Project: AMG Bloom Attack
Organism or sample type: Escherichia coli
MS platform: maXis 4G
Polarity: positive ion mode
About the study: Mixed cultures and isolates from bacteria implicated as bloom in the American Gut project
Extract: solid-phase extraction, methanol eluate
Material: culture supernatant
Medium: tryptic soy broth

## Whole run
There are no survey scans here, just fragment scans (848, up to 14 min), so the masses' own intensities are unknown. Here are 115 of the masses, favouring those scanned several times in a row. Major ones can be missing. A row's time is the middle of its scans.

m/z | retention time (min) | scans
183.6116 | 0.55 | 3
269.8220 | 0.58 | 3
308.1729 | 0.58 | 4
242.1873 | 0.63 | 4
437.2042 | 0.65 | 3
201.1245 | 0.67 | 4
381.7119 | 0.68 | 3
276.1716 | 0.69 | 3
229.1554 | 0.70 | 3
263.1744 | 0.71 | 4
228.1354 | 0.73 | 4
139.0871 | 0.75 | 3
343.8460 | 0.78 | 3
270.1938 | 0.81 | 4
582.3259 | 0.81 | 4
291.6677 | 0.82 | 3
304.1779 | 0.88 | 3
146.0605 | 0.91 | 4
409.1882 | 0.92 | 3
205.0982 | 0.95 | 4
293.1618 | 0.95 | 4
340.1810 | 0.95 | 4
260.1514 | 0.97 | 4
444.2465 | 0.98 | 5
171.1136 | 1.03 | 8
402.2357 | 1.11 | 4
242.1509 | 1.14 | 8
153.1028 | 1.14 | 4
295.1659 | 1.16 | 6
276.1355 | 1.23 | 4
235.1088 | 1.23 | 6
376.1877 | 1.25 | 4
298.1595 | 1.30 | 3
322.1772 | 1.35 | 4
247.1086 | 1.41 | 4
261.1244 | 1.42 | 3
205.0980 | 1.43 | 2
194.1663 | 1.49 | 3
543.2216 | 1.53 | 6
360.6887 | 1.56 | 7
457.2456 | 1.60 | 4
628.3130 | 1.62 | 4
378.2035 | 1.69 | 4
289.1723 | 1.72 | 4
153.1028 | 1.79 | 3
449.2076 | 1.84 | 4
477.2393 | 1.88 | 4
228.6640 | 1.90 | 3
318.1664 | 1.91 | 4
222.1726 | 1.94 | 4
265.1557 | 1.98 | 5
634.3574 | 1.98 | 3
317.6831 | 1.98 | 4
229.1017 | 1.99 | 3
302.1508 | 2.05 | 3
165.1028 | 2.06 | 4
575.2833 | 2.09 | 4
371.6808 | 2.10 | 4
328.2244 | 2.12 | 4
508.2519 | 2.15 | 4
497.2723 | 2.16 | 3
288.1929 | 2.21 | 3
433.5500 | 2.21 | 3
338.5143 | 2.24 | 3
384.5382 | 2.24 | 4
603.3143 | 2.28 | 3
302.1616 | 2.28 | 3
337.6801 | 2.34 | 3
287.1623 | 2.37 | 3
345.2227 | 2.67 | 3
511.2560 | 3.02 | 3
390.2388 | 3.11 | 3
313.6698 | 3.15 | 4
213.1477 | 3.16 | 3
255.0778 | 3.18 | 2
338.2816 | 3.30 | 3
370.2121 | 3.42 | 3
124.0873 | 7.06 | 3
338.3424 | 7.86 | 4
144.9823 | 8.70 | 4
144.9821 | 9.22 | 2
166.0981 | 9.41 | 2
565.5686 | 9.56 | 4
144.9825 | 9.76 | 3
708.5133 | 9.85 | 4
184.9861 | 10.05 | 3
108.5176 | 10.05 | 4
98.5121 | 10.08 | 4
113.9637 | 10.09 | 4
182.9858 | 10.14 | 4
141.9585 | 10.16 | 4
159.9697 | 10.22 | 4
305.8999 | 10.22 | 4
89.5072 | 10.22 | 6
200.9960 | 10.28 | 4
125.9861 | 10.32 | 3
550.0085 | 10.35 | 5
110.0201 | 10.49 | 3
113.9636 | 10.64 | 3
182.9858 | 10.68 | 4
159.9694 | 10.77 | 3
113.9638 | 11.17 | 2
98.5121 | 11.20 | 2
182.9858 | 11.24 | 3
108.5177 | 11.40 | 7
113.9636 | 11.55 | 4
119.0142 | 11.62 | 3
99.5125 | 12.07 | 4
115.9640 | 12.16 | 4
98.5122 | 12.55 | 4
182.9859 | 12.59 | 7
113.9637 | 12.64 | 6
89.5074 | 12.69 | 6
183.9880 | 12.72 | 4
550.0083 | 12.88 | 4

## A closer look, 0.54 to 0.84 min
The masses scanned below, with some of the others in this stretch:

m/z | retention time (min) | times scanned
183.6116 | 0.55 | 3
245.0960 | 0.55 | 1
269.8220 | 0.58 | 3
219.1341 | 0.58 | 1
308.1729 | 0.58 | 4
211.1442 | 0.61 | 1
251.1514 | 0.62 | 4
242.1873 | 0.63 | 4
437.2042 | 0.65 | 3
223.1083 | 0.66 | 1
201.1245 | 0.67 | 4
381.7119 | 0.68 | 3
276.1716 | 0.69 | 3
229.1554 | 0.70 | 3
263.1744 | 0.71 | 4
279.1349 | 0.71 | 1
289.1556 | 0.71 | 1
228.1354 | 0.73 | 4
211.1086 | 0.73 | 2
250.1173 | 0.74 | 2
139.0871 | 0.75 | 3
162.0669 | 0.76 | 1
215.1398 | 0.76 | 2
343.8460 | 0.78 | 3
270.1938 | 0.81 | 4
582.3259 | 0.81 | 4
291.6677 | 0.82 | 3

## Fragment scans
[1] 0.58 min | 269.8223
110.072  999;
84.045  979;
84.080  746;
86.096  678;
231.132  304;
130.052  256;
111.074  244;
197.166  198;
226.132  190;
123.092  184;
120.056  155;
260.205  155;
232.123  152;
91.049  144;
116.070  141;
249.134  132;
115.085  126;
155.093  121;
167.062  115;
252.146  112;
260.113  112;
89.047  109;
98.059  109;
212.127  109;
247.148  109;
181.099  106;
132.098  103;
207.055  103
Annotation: Not annotated.

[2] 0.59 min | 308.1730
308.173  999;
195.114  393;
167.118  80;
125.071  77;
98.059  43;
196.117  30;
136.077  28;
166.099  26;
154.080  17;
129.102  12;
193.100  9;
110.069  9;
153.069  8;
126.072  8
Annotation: Assigned ions: 167.118 C9H15N2O+, 125.071 C6H9N2O+, 98.059 C5H8NO+. Ion C14H22N5O3+, likely [M+H]+ of C14H21N5O3; structure open.

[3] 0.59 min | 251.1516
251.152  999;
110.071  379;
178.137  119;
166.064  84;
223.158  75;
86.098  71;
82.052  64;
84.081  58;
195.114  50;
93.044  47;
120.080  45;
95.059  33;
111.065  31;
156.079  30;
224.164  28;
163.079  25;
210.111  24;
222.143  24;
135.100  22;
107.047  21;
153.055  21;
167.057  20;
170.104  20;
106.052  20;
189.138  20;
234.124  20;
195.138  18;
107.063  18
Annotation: Mass differences fit CO to 223.158. Tentatively Cyclo(histidyl-leucyl), CC(C)CC1NC(=O)C(Cc2cnc[nH]2)NC1=O or a related isomer (C12H18N4O2, [M+H]+). Likely class: Carboxylic acids and derivatives. This scan alone may not settle the call.
Candidates for C12H18N4O2 [M+H]+, with the chance of each: Cyclo(histidyl-leucyl), CC(C)CC1NC(=O)C(Cc2cnc[nH]2)NC1=O 39%; other 61%

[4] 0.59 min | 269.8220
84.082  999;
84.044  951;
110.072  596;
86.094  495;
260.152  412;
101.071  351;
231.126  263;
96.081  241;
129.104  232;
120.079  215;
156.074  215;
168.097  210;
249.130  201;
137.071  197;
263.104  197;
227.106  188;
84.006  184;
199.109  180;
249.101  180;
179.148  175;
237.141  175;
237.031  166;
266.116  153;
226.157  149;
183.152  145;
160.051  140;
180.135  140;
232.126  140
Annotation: No annotation.

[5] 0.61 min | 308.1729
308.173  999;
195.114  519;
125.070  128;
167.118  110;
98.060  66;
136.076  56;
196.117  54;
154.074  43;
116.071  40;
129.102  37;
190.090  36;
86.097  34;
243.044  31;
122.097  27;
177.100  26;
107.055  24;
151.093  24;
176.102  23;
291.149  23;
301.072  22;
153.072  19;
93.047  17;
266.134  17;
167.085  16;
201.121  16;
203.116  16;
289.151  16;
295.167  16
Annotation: Ion C14H22N5O3+, likely [M+H]+ of C14H21N5O3; structure open. This scan alone may not settle the call.

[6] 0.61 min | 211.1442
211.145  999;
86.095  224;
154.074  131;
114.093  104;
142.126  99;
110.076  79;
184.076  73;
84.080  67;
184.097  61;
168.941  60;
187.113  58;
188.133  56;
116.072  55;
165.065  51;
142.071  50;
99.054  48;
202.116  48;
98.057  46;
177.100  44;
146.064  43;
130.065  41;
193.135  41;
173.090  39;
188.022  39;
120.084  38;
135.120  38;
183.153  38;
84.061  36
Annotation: Small ions: 116.072 C5H10NO2+, 86.095 C5H12N+, 84.080 C5H10N+.

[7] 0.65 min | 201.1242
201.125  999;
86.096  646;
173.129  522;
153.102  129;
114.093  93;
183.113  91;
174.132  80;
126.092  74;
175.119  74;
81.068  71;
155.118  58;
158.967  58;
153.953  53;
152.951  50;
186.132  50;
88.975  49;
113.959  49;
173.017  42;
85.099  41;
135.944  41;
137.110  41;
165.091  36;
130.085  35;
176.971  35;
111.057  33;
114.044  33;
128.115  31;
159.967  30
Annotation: Mass differences fit H2O to 183.113, CO to 173.129, C2H5NO2 to 126.092. Formula candidates: C9H17N2O3+ 0.88. The first would be C9H16N2O3 as [M+H]+. Under C9H17N2O3+: fragment formulas: 183.113 C9H15N2O2+, 173.129 C8H17N2O2+, 155.118 C8H15N2O+, 153.102 C8H13N2O+, 126.092 C7H12NO+, 86.096 C5H12N+.

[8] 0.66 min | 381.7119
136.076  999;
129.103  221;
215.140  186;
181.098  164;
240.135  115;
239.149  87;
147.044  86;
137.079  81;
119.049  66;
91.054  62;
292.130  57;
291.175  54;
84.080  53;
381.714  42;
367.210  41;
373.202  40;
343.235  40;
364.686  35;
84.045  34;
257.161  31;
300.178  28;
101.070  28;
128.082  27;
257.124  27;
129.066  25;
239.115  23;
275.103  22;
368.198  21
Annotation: Small ions: 91.054 C7H7+, 84.080 C5H10N+.

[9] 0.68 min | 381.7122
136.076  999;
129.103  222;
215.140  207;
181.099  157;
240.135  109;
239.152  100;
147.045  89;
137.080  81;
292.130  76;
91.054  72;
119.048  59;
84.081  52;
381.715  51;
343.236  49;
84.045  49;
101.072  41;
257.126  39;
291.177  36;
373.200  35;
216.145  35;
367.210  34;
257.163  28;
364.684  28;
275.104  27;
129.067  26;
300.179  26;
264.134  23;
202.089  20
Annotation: Small ions: 91.054 C7H7+, 84.081 C5H10N+.

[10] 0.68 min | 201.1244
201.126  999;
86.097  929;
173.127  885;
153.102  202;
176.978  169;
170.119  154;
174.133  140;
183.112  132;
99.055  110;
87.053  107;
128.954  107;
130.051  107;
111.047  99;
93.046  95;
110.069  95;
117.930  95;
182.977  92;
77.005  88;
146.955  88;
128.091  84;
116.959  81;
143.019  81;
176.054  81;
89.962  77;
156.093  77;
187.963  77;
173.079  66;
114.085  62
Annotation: Mass differences fit H2O to 183.112. Formula candidates: C9H17N2O3+ 0.67. The first would be C9H16N2O3 as [M+H]+. Under C9H17N2O3+: peaks explained: 173.127 C8H17N2O2+, 153.102 C8H13N2O+, 86.097 C5H12N+.

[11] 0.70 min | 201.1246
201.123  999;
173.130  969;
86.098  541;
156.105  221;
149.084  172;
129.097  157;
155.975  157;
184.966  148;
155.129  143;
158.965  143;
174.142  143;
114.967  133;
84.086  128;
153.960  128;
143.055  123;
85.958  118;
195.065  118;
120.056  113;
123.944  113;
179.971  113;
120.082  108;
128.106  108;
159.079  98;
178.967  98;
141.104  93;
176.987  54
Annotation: Mass differences fit CO to 173.130. Composition C9H17N2O3+; not identified further. This scan alone may not settle the call.

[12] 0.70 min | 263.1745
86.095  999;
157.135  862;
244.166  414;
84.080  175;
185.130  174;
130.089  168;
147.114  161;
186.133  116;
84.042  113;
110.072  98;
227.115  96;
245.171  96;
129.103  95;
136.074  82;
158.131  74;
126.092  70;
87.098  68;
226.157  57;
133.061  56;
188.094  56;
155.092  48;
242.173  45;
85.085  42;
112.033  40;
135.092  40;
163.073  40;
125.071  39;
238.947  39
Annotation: Small ions: 129.103 C6H13N2O+, 86.095 C5H12N+, 84.080 C5H10N+.

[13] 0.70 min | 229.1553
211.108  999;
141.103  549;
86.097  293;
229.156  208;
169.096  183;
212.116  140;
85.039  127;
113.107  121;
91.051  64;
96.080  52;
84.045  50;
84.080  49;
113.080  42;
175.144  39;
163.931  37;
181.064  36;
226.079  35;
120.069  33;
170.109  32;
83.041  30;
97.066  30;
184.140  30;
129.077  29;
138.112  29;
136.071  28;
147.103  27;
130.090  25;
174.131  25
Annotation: Assigned product ions: 169.096 C8H13N2O2+, 141.103 C7H13N2O+, 86.097 C5H12N+, 85.039 C3H5N2O+. Ion C11H21N2O3+, likely [M+H]+ of C11H20N2O3; structure open.

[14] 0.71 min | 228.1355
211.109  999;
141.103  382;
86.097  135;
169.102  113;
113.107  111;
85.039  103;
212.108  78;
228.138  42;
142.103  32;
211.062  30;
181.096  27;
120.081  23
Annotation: Mass differences fit NH3 to 211.109. Assigned ions: 211.109 C10H15N2O3+, 141.103 C7H13N2O+, 113.107 C6H13N2+, 86.097 C5H12N+, 85.039 C3H5N2O+. Ion C10H18N3O3+, likely [M+H]+ of C10H17N3O3; structure open. Likely class: Carboxylic acids and derivatives.
Candidates for C10H17N3O3 [M+H]+, with the chance of each: Cordycedipeptide A, CCC(C)C1NC(=O)C(CC(N)=O)NC1=O 39%; CC(C)CC1NC(=O)C(CC(N)=O)NC1=O 20%; other 41%

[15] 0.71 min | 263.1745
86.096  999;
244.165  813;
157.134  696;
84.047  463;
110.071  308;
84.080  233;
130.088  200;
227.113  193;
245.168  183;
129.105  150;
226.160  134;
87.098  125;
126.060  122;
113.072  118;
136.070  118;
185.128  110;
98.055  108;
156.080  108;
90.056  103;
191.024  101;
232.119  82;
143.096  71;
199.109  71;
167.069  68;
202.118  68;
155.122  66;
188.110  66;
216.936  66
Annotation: Mass differences fit C6H6 to 185.128. Small ions: 130.088 C6H12NO2+, 90.056 C3H8NO2+, 86.096 C5H12N+, 84.080 C5H10N+.

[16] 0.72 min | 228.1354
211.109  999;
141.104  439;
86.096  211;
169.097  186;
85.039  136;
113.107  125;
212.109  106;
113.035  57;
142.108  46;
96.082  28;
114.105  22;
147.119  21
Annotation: Mass differences fit NH3 to 211.109. Assigned ions: 211.109 C10H15N2O3+, 169.097 C8H13N2O2+, 86.096 C5H12N+. Ion C10H18N3O3+, likely [M+H]+ of C10H17N3O3; structure open. Likely class: Carboxylic acids and derivatives.
Candidates for C10H17N3O3 [M+H]+, with the chance of each: Cordycedipeptide A, CCC(C)C1NC(=O)C(CC(N)=O)NC1=O 39%; CC(C)CC1NC(=O)C(CC(N)=O)NC1=O 20%; other 41%

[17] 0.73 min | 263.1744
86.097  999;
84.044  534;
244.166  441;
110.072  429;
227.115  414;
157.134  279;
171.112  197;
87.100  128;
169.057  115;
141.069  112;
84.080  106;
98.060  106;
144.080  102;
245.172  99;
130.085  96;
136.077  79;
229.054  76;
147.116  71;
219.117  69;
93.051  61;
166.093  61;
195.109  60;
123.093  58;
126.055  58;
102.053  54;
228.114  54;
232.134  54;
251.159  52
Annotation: Small ions: 86.097 C5H12N+, 84.080 C5H10N+.

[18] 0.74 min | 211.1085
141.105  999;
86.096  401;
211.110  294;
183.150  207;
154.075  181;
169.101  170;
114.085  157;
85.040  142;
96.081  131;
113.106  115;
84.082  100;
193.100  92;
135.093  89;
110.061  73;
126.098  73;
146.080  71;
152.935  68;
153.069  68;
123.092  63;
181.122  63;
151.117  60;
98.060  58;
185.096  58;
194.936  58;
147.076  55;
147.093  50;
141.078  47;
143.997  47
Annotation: Comes out with scan 14, and the two masses fit one molecule, C10H17N3O3, as [M+H]+ there and [M+H-NH3]+ here. That would make the ion C10H15N2O3+.

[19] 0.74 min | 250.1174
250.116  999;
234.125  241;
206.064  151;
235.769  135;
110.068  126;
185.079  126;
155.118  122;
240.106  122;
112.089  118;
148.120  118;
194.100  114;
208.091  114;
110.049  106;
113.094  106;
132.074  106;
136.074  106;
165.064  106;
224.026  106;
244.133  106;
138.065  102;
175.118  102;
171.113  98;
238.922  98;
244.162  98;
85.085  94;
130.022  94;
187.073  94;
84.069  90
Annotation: Elutes with scan 14, and the two masses fit one molecule, C10H17N3O3, as [M+H]+ there and [M+Na]+ here. That would make the ion C10H17N3NaO3+.

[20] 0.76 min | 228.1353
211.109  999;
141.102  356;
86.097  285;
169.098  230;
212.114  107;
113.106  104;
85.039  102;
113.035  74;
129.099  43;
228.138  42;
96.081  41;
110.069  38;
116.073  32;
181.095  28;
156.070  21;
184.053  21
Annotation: Mass differences fit NH3 to 211.109. Ion C10H18N3O3+, likely [M+H]+ of C10H17N3O3; structure open. Likely class: Carboxylic acids and derivatives.
Candidates for C10H17N3O3 [M+H]+, with the chance of each: Cordycedipeptide A, CCC(C)C1NC(=O)C(CC(N)=O)NC1=O 39%; CC(C)CC1NC(=O)C(CC(N)=O)NC1=O 20%; other 41%

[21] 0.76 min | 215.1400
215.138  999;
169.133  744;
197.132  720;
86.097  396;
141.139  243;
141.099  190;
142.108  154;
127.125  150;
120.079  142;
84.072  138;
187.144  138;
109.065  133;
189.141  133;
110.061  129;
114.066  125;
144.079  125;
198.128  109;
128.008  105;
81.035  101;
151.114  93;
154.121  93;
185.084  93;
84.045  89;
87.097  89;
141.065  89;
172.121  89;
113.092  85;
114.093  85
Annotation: Mass differences fit CO to 187.144, CH2O2 to 169.133, C2H2O3 to 141.139, C5H7NO3 to 86.097. Tentative composition C10H19N2O3+.
Candidates for C10H18N2O3 [M+H]+, with the chance of each: CC(C)CC1NC(=O)C(C(C)O)NC1=O 14%; 3-butan-2-yl-6-(1-hydroxyethyl)piperazine-2,5-dione, CCC(C)C1NC(=O)C(C(C)O)NC1=O (in silico) 3%; other 83%

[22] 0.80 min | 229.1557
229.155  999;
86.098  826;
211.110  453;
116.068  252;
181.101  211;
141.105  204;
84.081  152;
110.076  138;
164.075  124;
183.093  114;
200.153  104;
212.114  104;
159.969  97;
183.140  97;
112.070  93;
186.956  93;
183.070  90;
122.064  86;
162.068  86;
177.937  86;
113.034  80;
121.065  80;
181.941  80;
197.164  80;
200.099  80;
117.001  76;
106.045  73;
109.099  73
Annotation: Composition C11H21N2O3+; not identified further. This scan alone may not settle the call.

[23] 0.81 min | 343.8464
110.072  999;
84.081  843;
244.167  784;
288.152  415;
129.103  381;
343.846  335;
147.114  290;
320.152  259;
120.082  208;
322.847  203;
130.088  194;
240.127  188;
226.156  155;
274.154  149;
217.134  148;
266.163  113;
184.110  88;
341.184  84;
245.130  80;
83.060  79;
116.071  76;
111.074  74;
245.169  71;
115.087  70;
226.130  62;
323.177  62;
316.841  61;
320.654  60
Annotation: Small ions: 130.088 C6H12NO2+, 116.071 C5H10NO2+, 115.087 C5H11N2O+, 84.081 C5H10N+, 83.060 C4H7N2+.

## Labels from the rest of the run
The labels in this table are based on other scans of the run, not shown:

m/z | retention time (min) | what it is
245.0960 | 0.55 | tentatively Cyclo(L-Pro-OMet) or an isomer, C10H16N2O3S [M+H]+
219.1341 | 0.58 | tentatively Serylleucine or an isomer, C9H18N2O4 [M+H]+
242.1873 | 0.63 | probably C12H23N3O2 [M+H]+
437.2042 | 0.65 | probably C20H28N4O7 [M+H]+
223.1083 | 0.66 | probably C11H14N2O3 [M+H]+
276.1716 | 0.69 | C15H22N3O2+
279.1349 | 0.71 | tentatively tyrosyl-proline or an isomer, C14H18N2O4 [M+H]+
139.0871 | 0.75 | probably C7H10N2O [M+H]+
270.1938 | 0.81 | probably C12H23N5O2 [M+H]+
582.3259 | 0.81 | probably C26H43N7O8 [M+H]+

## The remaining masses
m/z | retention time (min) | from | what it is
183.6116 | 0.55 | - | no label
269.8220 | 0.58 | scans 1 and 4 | no label
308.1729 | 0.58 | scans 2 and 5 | probably C14H21N5O3 [M+H]+
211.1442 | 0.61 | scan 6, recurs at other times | no label (perhaps background, or a peak's tail)
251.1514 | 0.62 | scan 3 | tentatively Cyclo(histidyl-leucyl) or an isomer, C12H18N4O2 [M+H]+
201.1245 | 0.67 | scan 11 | probably C9H17N2O3+
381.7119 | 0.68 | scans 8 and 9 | no label
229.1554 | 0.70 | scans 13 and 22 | probably C11H20N2O3 [M+H]+
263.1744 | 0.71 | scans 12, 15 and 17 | no label
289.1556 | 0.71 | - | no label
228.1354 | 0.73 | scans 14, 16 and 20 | probably C10H17N3O3 [M+H]+
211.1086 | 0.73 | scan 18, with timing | probably [M+H-NH3]+ of the molecule that gives 228.1354 (C10H17N3O3)
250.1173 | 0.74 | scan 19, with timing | probably [M+Na]+ of the molecule that gives 228.1354 (C10H17N3O3)
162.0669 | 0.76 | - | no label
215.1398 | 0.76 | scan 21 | tentatively C10H19N2O3+
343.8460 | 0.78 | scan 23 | no label
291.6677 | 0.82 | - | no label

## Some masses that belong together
- At 0.73 min, 3 masses probably come from one molecule, C10H17N3O3: 228.1354 [M+H]+, 250.1173 [M+Na]+ and 211.1086 [M+H-NH3]+.